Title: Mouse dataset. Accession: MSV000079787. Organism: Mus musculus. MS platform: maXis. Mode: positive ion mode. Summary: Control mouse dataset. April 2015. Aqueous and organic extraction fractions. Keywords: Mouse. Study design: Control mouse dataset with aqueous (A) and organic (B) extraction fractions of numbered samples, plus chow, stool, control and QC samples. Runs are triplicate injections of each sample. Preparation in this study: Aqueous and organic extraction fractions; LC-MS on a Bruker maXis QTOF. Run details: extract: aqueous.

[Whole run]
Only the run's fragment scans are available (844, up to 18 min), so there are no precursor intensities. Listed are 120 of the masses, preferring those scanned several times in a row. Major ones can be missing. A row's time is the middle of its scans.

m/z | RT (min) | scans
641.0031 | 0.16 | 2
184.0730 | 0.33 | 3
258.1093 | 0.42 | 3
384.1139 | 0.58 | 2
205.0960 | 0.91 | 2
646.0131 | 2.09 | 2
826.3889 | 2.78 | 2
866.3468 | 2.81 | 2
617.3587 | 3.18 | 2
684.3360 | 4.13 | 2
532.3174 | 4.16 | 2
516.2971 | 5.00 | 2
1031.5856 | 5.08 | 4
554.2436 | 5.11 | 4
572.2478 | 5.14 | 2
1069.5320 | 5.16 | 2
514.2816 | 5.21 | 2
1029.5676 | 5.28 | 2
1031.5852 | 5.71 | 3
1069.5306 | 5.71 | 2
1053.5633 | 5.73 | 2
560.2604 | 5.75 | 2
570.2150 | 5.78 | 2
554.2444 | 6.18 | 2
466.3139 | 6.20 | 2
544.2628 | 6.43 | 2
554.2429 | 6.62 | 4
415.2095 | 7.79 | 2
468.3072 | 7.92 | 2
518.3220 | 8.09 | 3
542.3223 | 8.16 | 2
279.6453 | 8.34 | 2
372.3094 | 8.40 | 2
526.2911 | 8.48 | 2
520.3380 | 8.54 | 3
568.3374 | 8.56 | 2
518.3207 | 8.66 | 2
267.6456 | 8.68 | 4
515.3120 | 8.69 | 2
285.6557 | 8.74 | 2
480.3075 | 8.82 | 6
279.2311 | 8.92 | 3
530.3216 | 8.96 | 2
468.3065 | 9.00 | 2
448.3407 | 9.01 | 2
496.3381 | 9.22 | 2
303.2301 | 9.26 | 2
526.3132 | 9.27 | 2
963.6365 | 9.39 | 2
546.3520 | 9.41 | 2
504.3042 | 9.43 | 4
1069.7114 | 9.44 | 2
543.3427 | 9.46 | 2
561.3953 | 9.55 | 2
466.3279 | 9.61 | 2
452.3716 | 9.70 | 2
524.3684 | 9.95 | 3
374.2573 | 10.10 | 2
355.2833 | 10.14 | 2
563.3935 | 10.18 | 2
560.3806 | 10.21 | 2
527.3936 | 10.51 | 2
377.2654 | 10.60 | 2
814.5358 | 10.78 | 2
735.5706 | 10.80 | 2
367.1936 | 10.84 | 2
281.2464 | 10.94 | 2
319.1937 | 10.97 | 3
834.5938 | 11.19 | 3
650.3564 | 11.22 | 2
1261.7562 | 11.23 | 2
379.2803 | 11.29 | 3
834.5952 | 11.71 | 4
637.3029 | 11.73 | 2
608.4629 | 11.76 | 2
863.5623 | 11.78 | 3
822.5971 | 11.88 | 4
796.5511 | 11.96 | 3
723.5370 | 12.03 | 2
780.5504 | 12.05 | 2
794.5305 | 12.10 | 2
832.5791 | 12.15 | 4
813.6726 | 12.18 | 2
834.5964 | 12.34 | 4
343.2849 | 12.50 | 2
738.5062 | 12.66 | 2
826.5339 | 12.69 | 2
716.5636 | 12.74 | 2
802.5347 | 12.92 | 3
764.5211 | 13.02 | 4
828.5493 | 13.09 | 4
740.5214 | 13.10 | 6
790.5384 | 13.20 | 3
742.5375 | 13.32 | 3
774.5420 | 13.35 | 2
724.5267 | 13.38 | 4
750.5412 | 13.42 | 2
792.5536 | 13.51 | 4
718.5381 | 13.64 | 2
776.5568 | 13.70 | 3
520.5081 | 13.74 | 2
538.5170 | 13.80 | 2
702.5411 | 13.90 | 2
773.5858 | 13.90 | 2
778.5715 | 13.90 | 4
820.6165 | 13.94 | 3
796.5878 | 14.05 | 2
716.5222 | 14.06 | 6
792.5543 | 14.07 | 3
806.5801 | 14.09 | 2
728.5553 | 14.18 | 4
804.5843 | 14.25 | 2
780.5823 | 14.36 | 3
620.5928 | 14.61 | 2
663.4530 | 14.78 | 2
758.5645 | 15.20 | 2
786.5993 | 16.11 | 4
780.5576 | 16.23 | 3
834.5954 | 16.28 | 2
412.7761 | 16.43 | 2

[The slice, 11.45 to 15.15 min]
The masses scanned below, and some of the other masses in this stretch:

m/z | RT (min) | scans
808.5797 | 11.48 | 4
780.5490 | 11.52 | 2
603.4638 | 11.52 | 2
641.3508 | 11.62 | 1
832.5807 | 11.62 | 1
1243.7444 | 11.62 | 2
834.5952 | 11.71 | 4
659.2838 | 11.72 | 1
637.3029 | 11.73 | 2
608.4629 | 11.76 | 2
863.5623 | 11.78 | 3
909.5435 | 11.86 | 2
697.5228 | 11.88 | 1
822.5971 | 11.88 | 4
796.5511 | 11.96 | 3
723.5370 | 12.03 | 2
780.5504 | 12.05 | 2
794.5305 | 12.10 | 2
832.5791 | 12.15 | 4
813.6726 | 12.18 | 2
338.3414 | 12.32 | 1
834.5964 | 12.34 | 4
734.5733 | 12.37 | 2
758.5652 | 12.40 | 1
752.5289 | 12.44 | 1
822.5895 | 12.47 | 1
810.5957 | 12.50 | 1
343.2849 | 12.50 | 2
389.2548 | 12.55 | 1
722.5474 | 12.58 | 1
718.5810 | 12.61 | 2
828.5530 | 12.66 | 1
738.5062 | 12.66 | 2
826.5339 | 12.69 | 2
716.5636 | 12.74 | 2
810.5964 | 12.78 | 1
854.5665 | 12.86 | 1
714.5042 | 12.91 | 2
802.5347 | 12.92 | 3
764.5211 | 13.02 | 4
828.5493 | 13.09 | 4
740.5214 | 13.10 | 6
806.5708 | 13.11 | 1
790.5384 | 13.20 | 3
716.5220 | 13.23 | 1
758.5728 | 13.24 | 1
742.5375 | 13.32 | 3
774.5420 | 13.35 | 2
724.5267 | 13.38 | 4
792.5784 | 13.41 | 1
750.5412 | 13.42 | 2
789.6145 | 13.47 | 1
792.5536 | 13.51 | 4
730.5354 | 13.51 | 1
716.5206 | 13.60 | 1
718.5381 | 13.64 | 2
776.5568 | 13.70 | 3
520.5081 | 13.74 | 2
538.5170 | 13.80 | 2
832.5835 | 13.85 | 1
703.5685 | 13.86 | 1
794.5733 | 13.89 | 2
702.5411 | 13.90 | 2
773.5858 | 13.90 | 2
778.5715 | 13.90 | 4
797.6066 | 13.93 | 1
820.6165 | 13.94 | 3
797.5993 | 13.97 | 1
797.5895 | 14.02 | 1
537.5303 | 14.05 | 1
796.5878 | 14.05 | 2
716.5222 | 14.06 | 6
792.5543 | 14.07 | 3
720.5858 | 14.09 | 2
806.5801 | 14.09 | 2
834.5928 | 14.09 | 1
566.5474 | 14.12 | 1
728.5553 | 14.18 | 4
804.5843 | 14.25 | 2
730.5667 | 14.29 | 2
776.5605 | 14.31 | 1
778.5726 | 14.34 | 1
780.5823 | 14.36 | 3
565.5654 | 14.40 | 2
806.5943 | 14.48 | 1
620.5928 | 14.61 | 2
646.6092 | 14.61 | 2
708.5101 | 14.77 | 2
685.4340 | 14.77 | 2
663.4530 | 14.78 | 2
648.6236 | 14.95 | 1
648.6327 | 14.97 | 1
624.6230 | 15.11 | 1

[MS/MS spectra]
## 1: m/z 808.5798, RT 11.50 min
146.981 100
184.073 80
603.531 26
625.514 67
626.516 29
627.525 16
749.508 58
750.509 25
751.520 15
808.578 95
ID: Best ion formula, uncertain: C46H83NO8P+. A better scan would help confirm this. (p = 0.73).
Assigned peaks: 603.531 C39H71O4+ | 749.508 C43H74O8P+ loss of C3H9N | 751.520 C43H76O8P+ loss of C3H7N | 808.578 C46H83NO8P+ precursor

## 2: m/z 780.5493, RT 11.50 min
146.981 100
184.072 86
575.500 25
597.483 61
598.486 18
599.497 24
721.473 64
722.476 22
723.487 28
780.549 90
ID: Tentatively the lipid PC 34:2 (C42H80NO8P, [M+Na]+). (p = 0.59).
Assigned peaks: 146.981 C2H5NaO4P+ | 721.473 C39H71NaO8P+ loss of C3H9N | 723.487 C39H73NaO8P+ loss of C3H7N | 780.549 C42H80NNaO8P+ precursor

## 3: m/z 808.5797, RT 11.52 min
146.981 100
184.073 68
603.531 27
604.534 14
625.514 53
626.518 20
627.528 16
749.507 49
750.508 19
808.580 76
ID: Ion C44H84NNaO8P+, likely [M+Na]+ of C44H84NO8P; structure open. (p = 0.78). Class: Glycerophospholipids. A better scan would help confirm this.
Assigned peaks: 146.981 C2H5NaO4P+ | 749.507 C41H75NaO8P+ loss of C3H9N | 808.580 C44H84NNaO8P+ precursor

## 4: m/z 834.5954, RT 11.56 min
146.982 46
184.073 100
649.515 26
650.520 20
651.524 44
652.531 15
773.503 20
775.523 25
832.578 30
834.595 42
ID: Ion C48H85NO8P+, likely [M+H]+ of C48H84NO8P; structure open. (p = 0.78). Class: Glycerophospholipids.
Assigned peaks: 775.523 C45H76O8P+ loss of C3H9N | 834.595 C48H85NO8P+ precursor

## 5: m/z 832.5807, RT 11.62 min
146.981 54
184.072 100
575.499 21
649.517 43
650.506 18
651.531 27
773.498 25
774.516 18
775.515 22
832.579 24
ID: Likely the lipid PC 40:7 (C48H82NO8P, [M+H]+). (p = 0.76).
Assigned peaks: 575.499 C37H67O4+ | 774.516 C45H75O8P+• | 775.515 C44H74NO8P+• | 832.579 C48H83NO8P+ precursor

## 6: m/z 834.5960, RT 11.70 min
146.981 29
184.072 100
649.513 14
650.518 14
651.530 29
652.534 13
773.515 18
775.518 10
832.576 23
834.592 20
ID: Ion C48H85NO8P+, likely [M+H]+ of C48H84NO8P; structure open. (p = 0.76) Class: Glycerophospholipids.

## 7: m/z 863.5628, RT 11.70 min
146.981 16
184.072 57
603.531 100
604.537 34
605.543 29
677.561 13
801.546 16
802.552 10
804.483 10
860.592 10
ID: Unassigned.

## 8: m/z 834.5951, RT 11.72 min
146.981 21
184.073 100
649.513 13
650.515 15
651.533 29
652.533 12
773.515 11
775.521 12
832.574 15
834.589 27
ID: Ion C48H85NO8P+, likely [M+H]+ of C48H84NO8P; structure open. (p = 0.79). Class: Glycerophospholipids.
Assigned peaks: 650.515 C42H68NO4+ | 775.521 C45H76O8P+ loss of C3H9N | 834.589 C48H85NO8P+ precursor

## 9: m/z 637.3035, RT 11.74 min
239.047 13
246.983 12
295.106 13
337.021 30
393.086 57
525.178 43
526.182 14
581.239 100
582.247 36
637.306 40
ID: Best ion formula, uncertain: C23H46N6NaO13+. A better scan would help confirm this. (p = 0.68).
Possible structures for C23H46N6O13 [M+Na]+ (probability): Neomycin, NCC1OC(OC2C(CO)OC(OC3C(O)C(N)CC(N)C3OC3OC(CN)C(O)C(O)C3N)C2O)C(N)C(O)C1O, p=0.17 | other, p=0.83
Assigned peaks: 581.239 C19H38N6NaO13+ loss of C4H8 | 637.306 C23H46N6NaO13+ precursor

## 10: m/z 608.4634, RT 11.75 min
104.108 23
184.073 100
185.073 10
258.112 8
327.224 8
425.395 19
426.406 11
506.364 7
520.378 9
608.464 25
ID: Lipid: LPC 24:0 (C32H66NO7P, [M+H]+).
Assigned peaks: 425.395 C27H53O3+ loss of C5H14NO4P | 426.406 C30H52N+ | 608.464 C32H67NO7P+ precursor

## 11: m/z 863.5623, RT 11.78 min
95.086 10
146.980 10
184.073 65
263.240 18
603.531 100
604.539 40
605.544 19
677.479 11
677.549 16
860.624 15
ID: Fragments with one fitting formula: 95.086 C7H11+.

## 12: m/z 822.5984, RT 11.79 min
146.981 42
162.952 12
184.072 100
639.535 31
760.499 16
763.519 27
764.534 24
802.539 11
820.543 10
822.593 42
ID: Ion formula C47H85NO8P+; adduct and structure open. (p = 0.92). Class: Glycerophospholipids.
Assigned peaks: 764.534 C44H77O8P+• | 822.593 C47H85NO8P+ precursor

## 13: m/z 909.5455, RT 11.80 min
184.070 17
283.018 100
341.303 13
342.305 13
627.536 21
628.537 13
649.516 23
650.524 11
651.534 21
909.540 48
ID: Likely the lipid PI 38:4 (C47H83O13P, [M+Na]+). (p = 0.76).
Assigned peaks: 283.018 C6H13NaO9P+ | 341.303 C21H41O3+ | 627.536 C41H71O4+ | 909.540 C47H83NaO13P+ precursor

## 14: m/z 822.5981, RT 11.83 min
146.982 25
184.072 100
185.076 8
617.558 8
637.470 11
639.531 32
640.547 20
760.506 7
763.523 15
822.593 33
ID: Best ion formula, uncertain: C47H85NO8P+.
Assigned peaks: 617.558 C37H78O4P+ | 763.523 C44H76O8P+ loss of C3H9N | 822.593 C47H85NO8P+ precursor

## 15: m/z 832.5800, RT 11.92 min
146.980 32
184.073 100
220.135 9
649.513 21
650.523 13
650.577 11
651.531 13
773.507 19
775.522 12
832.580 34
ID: Best ion formula, uncertain: C46H84NNaO8P+. (p = 0.61). Class: Glycerophospholipids.
Assigned peaks: 773.507 C43H75NaO8P+ loss of C3H9N | 775.522 C43H77NaO8P+ loss of C3H7N | 832.580 C46H84NNaO8P+ precursor

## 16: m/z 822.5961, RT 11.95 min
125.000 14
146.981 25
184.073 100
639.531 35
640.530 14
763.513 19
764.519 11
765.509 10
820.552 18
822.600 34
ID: Best ion formula, uncertain: C47H85NO8P+.
Assigned peaks: 125.000 C2H6O4P+ | 640.530 C41H70NO4+ loss of C6H15O4P | 764.519 C43H75NO8P+ loss of C4H10 | 822.600 C47H85NO8P+ precursor

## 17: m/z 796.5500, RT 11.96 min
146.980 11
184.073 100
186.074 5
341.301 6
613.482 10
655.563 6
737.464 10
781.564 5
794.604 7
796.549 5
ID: Tentatively the lipid PC 36:5;O (C44H78NO9P, [M+H]+). A better scan would help confirm this. (p = 0.69).
Assigned peaks: 186.074 C8H12NO4+ | 341.301 C21H41O3+ | 655.563 C43H75O4+ loss of CH4NO5P | 796.549 C44H79NO9P+ precursor

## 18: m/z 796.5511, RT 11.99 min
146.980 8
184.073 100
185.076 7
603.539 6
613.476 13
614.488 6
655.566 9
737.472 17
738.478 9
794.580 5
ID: Tentatively the lipid PC 36:5;O (C44H78NO9P, [M+H]+). A better scan would help confirm this. (p = 0.67).
Assigned peaks: 655.566 C43H75O4+ loss of CH4NO5P | 737.472 C41H70O9P+ loss of C3H9N

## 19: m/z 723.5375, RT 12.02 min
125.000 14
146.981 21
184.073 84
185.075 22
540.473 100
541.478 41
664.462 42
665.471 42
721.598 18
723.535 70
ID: Best ion formula, uncertain: C39H77N2NaO6P+. (p = 0.61).
Assigned peaks: 146.981 C2H5NaO4P+ | 664.462 C36H68NNaO6P+ loss of C3H9N | 723.535 C39H77N2NaO6P+ precursor

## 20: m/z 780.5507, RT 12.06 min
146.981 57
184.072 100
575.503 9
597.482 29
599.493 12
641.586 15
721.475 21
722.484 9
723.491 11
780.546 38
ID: Best ion formula, uncertain: C42H80NNaO8P+. (p = 0.62). Class: Glycerophospholipids.
Assigned peaks: 146.981 C2H5NaO4P+ | 575.503 C37H67O4+ | 721.475 C39H71NaO8P+ loss of C3H9N | 723.491 C39H73NaO8P+ loss of C3H7N | 780.546 C42H80NNaO8P+ precursor

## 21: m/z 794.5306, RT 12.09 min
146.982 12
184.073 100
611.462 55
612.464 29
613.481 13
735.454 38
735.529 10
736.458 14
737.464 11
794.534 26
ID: Best ion formula, uncertain: C42H78NNaO9P+. A better scan would help confirm this. (p = 0.65).
Assigned peaks: 146.982 C2H5NaO4P+ | 735.454 C39H69NaO9P+ loss of C3H9N | 735.529 C41H77NaO7P+ loss of CHNO2 | 794.534 C42H78NNaO9P+ precursor

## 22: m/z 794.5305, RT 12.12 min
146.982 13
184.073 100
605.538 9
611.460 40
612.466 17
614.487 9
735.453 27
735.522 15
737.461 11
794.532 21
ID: Best ion formula, uncertain: C42H78NNaO9P+. A better scan would help confirm this. (p = 0.71).
Assigned peaks: 146.982 C2H5NaO4P+ | 735.453 C39H69NaO9P+ loss of C3H9N | 737.461 C38H69NNaO9P+• | 794.532 C42H78NNaO9P+ precursor

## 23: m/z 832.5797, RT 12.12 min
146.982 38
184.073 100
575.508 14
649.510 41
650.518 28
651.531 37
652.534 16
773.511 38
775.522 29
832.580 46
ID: Best ion formula, uncertain: C46H84NNaO8P+. (p = 0.61). Class: Glycerophospholipids.
Assigned peaks: 146.982 C2H5NaO4P+ | 775.522 C43H77NaO8P+ loss of C3H7N | 832.580 C46H84NNaO8P+ precursor

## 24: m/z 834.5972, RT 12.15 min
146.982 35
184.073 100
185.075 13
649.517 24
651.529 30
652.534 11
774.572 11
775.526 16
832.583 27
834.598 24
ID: Ion C48H85NO8P+, likely [M+H]+ of C48H84NO8P; structure open. (p = 0.84). Class: Glycerophospholipids.
Assigned peaks: 774.572 C46H81NO6P+ loss of C2H4O2 | 775.526 C45H76O8P+ loss of C3H9N | 834.598 C48H85NO8P+ precursor

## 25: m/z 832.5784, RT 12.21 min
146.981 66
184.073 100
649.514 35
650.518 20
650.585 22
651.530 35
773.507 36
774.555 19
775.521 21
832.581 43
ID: Best ion formula, uncertain: C48H83NO8P+. (p = 0.62).
Assigned peaks: 773.507 C45H74O8P+ loss of C3H9N | 774.555 C46H79O7P+• | 775.521 C45H76O8P+ loss of C3H7N | 832.581 C48H83NO8P+ precursor

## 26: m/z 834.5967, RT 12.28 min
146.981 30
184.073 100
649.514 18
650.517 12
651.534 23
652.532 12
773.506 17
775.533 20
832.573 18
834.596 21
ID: Ion C48H85NO8P+, likely [M+H]+ of C48H84NO8P; structure open. (p = 0.78). Class: Glycerophospholipids. A better scan would help confirm this.
Assigned peaks: 651.534 C43H71O4+ loss of C5H14NO4P | 834.596 C48H85NO8P+ precursor

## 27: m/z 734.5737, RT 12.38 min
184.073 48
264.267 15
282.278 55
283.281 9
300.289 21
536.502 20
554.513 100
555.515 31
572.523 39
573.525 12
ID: Precursor loses C6H10O5 to 572.523, C6H12O6 to 554.513.

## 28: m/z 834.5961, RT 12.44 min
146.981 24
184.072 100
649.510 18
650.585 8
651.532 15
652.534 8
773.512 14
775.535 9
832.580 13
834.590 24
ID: Ion C48H85NO8P+, likely [M+H]+ of C48H84NO8P; structure open. (p = 0.92). Class: Glycerophospholipids.
Assigned peaks: 649.510 C36H74O7P+ loss of C12H11NO | 834.590 C48H85NO8P+ precursor

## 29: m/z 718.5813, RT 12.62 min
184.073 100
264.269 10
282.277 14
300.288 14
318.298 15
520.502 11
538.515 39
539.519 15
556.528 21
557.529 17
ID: C40H80NO9+ fits the precursor's mass; [M+H]+ of C40H79NO9. Structure not assigned.
Assigned peaks: 264.269 C18H34N+ | 282.277 C18H36NO+ | 300.288 C18H38NO2+ | 318.298 C18H40NO3+ | 538.515 C34H68NO3+ loss of C6H12O6 | 556.528 C34H70NO4+ loss of C6H10O5 | 557.529 C38H69O2+

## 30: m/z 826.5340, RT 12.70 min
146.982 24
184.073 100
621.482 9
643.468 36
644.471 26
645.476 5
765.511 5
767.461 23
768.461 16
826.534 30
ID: Tentatively the lipid PC 40:9;O (C48H78NO9P, [M+H-H2O]+). A better scan would help confirm this. (p = 0.69).
Assigned peaks: 767.461 C45H68O8P+ loss of C3H9N | 768.461 C44H67NO8P+ loss of C4H10 | 826.534 C48H77NO8P+ precursor

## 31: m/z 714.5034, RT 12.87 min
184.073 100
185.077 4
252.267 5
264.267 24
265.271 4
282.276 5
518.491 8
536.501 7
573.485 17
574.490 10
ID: Ion formula C39H73NO8P+; adduct and structure open. (p = 0.92). Class: Glycerophospholipids. A better scan would help confirm this.
Assigned peaks: 252.267 C17H34N+ | 264.267 C18H34N+ | 282.276 C18H36NO+ | 518.491 C34H64NO2+ loss of C5H9O6P | 536.501 C34H66NO3+ loss of C5H7O5P | 573.485 C37H65O4+ loss of C2H8NO4P | 574.490 C33H69NO4P+ loss of C6H4O4

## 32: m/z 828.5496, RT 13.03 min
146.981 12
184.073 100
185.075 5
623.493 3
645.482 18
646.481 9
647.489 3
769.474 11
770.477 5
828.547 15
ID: Best ion formula, uncertain: C46H80NNaO8P+. (p = 0.89). Class: Glycerophospholipids.
Assigned peaks: 146.981 C2H5NaO4P+ | 769.474 C43H71NaO8P+ loss of C3H9N | 828.547 C46H80NNaO8P+ precursor

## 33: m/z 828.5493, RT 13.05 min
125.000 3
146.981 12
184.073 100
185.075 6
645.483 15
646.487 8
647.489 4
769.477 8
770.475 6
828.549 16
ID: Best ion formula, uncertain: C46H80NNaO8P+. (p = 0.89). Class: Glycerophospholipids.
Assigned peaks: 146.981 C2H5NaO4P+ | 769.477 C43H71NaO8P+ loss of C3H9N | 770.475 C42H70NNaO8P+ loss of C4H10 | 828.549 C46H80NNaO8P+ precursor

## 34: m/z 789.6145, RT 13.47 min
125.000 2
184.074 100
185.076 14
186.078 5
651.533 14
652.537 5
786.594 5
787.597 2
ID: Likely the lipid PC 36:1 (C44H86NO8P, [M+H]+). The selected precursor is its M+1 isotope peak. (p = 0.77)

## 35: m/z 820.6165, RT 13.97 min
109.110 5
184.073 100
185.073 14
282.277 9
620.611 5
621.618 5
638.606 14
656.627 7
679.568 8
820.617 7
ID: Likely the lipid PC O-40:6 (C48H86NO7P, [M+H]+). (p = 0.84).
Assigned peaks: 282.277 C18H36NO+ | 620.611 C44H78N+ | 621.618 C41H81O3+ loss of C7H6NO4P | 638.606 C40H80NO4+ loss of C8H7O3P | 679.568 C45H75O4+ | 820.617 C48H87NO7P+ precursor

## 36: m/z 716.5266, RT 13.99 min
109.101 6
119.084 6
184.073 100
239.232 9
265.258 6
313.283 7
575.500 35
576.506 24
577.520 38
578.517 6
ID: Fragments with one fitting formula: 119.084 C9H11+, 109.101 C8H13+.

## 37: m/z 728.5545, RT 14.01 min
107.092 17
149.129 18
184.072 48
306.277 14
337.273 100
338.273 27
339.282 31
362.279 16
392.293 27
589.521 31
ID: Best ion formula, uncertain: C41H79NO7P+. (p = 0.86). Class: Glycerophospholipids.
Assigned peaks: 306.277 C20H36NO+ | 337.273 C21H37O3+ | 362.279 C19H41NO3P+

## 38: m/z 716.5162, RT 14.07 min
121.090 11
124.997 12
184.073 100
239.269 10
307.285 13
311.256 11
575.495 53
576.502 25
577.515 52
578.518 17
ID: Best ion formula, uncertain: C39H75NO8P+. (p = 0.76). Class: Glycerophospholipids.
Assigned peaks: 311.256 C19H35O3+ | 577.515 C37H69O4+ loss of C2H6NO4P

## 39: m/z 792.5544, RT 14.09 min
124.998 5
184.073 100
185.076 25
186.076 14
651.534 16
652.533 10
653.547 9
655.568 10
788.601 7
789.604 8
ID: Ion formula C45H79NO8P+; adduct and structure open. (p = 0.93). Class: Glycerophospholipids. A better scan would help confirm this.
Assigned peaks: 124.998 C2H6O4P+ | 651.534 C43H71O4+ loss of C2H8NO4P | 653.547 C43H73O4+ loss of C2H6NO4P

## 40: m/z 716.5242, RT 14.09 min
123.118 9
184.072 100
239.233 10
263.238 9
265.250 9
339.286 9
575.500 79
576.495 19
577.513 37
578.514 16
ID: Best ion formula, uncertain: C39H75NO8P+. (p = 0.79). Class: Glycerophospholipids.
Assigned peaks: 265.250 C18H33O+ | 575.500 C37H67O4+ loss of C2H8NO4P | 576.495 C36H66NO4+ loss of C3H9O4P | 577.513 C37H69O4+ loss of C2H6NO4P

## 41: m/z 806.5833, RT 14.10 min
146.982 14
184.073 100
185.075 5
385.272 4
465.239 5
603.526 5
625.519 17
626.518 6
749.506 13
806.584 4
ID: Tentatively the lipid PC 35:1;O2 (C43H84NO10P, [M+H]+). A better scan would help confirm this. (p = 0.61).
Assigned peaks: 625.519 C41H69O4+ | 806.584 C43H85NO10P+ precursor

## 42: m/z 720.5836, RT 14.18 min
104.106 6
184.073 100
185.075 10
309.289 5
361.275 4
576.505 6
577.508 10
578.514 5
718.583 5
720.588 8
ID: Likely the lipid PC O-32:0 (C40H82NO7P, [M+H]+). (p = 0.74).
Assigned peaks: 104.106 C5H14NO+

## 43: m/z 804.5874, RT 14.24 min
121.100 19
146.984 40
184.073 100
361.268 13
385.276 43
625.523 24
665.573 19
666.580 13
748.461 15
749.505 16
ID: Ion formula C47H83NO7P+; adduct and structure open. (p = 0.91). Class: Glycerophospholipids. A better scan would help confirm this.
Assigned peaks: 121.100 C9H13+ | 146.984 C4H4O4P+ | 385.276 C28H35N+•

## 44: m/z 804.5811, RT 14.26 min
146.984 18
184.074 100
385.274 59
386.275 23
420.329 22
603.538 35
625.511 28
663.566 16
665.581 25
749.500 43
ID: Not annotated.

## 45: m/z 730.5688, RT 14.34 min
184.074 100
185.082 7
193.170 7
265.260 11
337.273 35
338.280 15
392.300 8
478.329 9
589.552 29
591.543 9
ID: Best ion formula, uncertain: C41H81NO7P+. (p = 0.59).
Assigned peaks: 337.273 C21H37O3+ | 338.280 C17H41NO3P+ | 478.329 C24H49NO6P+ | 589.552 C39H73O3+ loss of C2H8NO4P | 591.543 C35H76O4P+ loss of C6H5NO3

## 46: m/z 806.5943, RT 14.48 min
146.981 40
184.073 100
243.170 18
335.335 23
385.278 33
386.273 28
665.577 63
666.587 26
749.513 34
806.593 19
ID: Precursor loses C2H8NO4P to 665.577.

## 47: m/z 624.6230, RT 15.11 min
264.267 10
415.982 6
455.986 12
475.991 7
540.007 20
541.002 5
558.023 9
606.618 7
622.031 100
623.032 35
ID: Best ion formula, uncertain: C40H82NO3+. Some main peaks are unassigned, so the spectrum may be mixed.

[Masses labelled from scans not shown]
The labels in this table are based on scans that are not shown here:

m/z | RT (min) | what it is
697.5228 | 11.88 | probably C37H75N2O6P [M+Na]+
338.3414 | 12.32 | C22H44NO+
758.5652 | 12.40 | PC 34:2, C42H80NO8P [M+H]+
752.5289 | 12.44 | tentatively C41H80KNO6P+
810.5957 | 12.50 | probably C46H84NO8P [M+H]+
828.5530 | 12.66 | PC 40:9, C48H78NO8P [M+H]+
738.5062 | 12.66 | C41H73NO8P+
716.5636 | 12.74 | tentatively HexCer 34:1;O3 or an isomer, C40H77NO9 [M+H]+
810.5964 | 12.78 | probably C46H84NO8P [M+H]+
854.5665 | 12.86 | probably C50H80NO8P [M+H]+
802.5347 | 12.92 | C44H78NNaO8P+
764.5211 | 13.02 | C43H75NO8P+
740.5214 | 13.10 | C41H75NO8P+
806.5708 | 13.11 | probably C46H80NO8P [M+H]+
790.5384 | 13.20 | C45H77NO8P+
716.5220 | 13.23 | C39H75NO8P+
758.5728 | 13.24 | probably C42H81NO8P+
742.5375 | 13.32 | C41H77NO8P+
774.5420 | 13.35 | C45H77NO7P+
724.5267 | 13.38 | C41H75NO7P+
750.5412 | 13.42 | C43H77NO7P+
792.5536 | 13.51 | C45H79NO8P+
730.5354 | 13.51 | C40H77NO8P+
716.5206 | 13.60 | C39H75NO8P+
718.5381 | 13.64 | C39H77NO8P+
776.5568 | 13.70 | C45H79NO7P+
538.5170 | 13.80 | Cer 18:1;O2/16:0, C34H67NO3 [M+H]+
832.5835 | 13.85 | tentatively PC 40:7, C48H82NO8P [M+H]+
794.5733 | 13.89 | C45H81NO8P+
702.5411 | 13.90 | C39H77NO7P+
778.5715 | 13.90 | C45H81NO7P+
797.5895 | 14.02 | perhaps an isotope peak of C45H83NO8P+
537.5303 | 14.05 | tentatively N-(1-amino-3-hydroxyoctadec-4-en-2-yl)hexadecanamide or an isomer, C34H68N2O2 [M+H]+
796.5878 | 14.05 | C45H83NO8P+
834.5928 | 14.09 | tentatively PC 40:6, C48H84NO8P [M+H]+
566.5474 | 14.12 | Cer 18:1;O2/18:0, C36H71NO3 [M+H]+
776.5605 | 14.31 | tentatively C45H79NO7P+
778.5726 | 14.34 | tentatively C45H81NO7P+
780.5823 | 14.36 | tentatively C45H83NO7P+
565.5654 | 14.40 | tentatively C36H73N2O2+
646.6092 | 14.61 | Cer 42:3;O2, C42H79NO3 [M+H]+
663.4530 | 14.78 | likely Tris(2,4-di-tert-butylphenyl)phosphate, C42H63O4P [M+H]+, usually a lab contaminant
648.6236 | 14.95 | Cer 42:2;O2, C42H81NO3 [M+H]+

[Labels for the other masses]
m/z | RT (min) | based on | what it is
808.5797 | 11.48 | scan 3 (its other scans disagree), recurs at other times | probably C44H84NO8P [M+Na]+ (perhaps background, or a peak's tail)
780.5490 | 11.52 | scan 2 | tentatively PC 34:2, C42H80NO8P [M+Na]+
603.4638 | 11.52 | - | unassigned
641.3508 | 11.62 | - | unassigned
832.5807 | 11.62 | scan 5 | likely PC 40:7, C48H82NO8P [M+H]+
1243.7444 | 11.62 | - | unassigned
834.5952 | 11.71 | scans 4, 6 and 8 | probably C48H84NO8P [M+H]+
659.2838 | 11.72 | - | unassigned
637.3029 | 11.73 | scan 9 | tentatively C23H46N6NaO13+
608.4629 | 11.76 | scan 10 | LPC 24:0, C32H66NO7P [M+H]+
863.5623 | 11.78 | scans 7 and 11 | unassigned
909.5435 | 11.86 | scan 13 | likely PI 38:4, C47H83O13P [M+Na]+
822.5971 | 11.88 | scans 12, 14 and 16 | C47H85NO8P+
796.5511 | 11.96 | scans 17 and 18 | tentatively PC 36:5;O, C44H78NO9P [M+H]+
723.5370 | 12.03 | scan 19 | tentatively C39H77N2NaO6P+
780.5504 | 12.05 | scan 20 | tentatively C42H80NNaO8P+
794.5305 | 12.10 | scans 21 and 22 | tentatively C42H78NNaO9P+
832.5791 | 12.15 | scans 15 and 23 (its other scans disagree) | tentatively C46H84NNaO8P+
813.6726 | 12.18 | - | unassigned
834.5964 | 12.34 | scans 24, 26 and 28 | probably C48H84NO8P [M+H]+
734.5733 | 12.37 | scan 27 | unassigned
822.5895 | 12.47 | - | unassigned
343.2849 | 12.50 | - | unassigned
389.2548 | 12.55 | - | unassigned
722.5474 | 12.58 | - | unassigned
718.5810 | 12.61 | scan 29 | probably C40H79NO9 [M+H]+
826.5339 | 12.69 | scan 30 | tentatively PC 40:9;O, C48H78NO9P [M+H-H2O]+
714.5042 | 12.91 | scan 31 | probably C39H73NO8P+
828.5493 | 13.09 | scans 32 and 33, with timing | probably [M+Na]+ of the molecule that gives 806.5708 (C46H80NO8P)
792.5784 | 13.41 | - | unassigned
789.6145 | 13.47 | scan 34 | perhaps an isotope peak of C44H87NO8P+
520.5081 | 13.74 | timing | probably [M+H-H2O]+ of the molecule that gives 538.5170 (Cer 18:1;O2/16:0)
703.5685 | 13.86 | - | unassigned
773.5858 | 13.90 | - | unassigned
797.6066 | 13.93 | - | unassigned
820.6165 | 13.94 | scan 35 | likely PC O-40:6, C48H86NO7P [M+H]+
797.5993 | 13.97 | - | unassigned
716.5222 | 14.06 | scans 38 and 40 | tentatively C39H75NO8P+
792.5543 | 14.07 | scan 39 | probably C45H79NO8P+
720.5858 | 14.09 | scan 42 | likely PC O-32:0, C40H82NO7P [M+H]+
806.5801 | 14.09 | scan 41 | tentatively PC 35:1;O2, C43H84NO10P [M+H]+
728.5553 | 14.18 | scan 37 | tentatively C41H79NO7P+
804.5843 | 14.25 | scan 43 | probably C47H83NO7P+
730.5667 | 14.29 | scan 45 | tentatively C41H81NO7P+
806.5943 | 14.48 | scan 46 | unassigned
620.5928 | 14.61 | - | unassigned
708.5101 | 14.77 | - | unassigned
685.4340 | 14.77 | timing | probably [M+Na]+ of the molecule that gives 663.4530 (likely Tris(2,4-di-tert-butylphenyl)phosphate), usually a lab contaminant
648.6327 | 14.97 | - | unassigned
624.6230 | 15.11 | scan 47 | tentatively C40H82NO3+ (the spectrum may be mixed)

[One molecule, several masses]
- At 13.11 min, 2 masses probably come from one molecule, C46H80NO8P: 806.5708 [M+H]+ and 828.5493 [M+Na]+.
- At 13.80 min, 2 masses probably come from one molecule, Cer 18:1;O2/16:0 (C34H67NO3): 538.5170 [M+H]+ and 520.5081 [M+H-H2O]+.
- At 14.78 min, 2 masses probably come from one molecule, likely Tris(2,4-di-tert-butylphenyl)phosphate (C42H63O4P), usually a lab contaminant: 663.4530 [M+H]+ and 685.4340 [M+Na]+.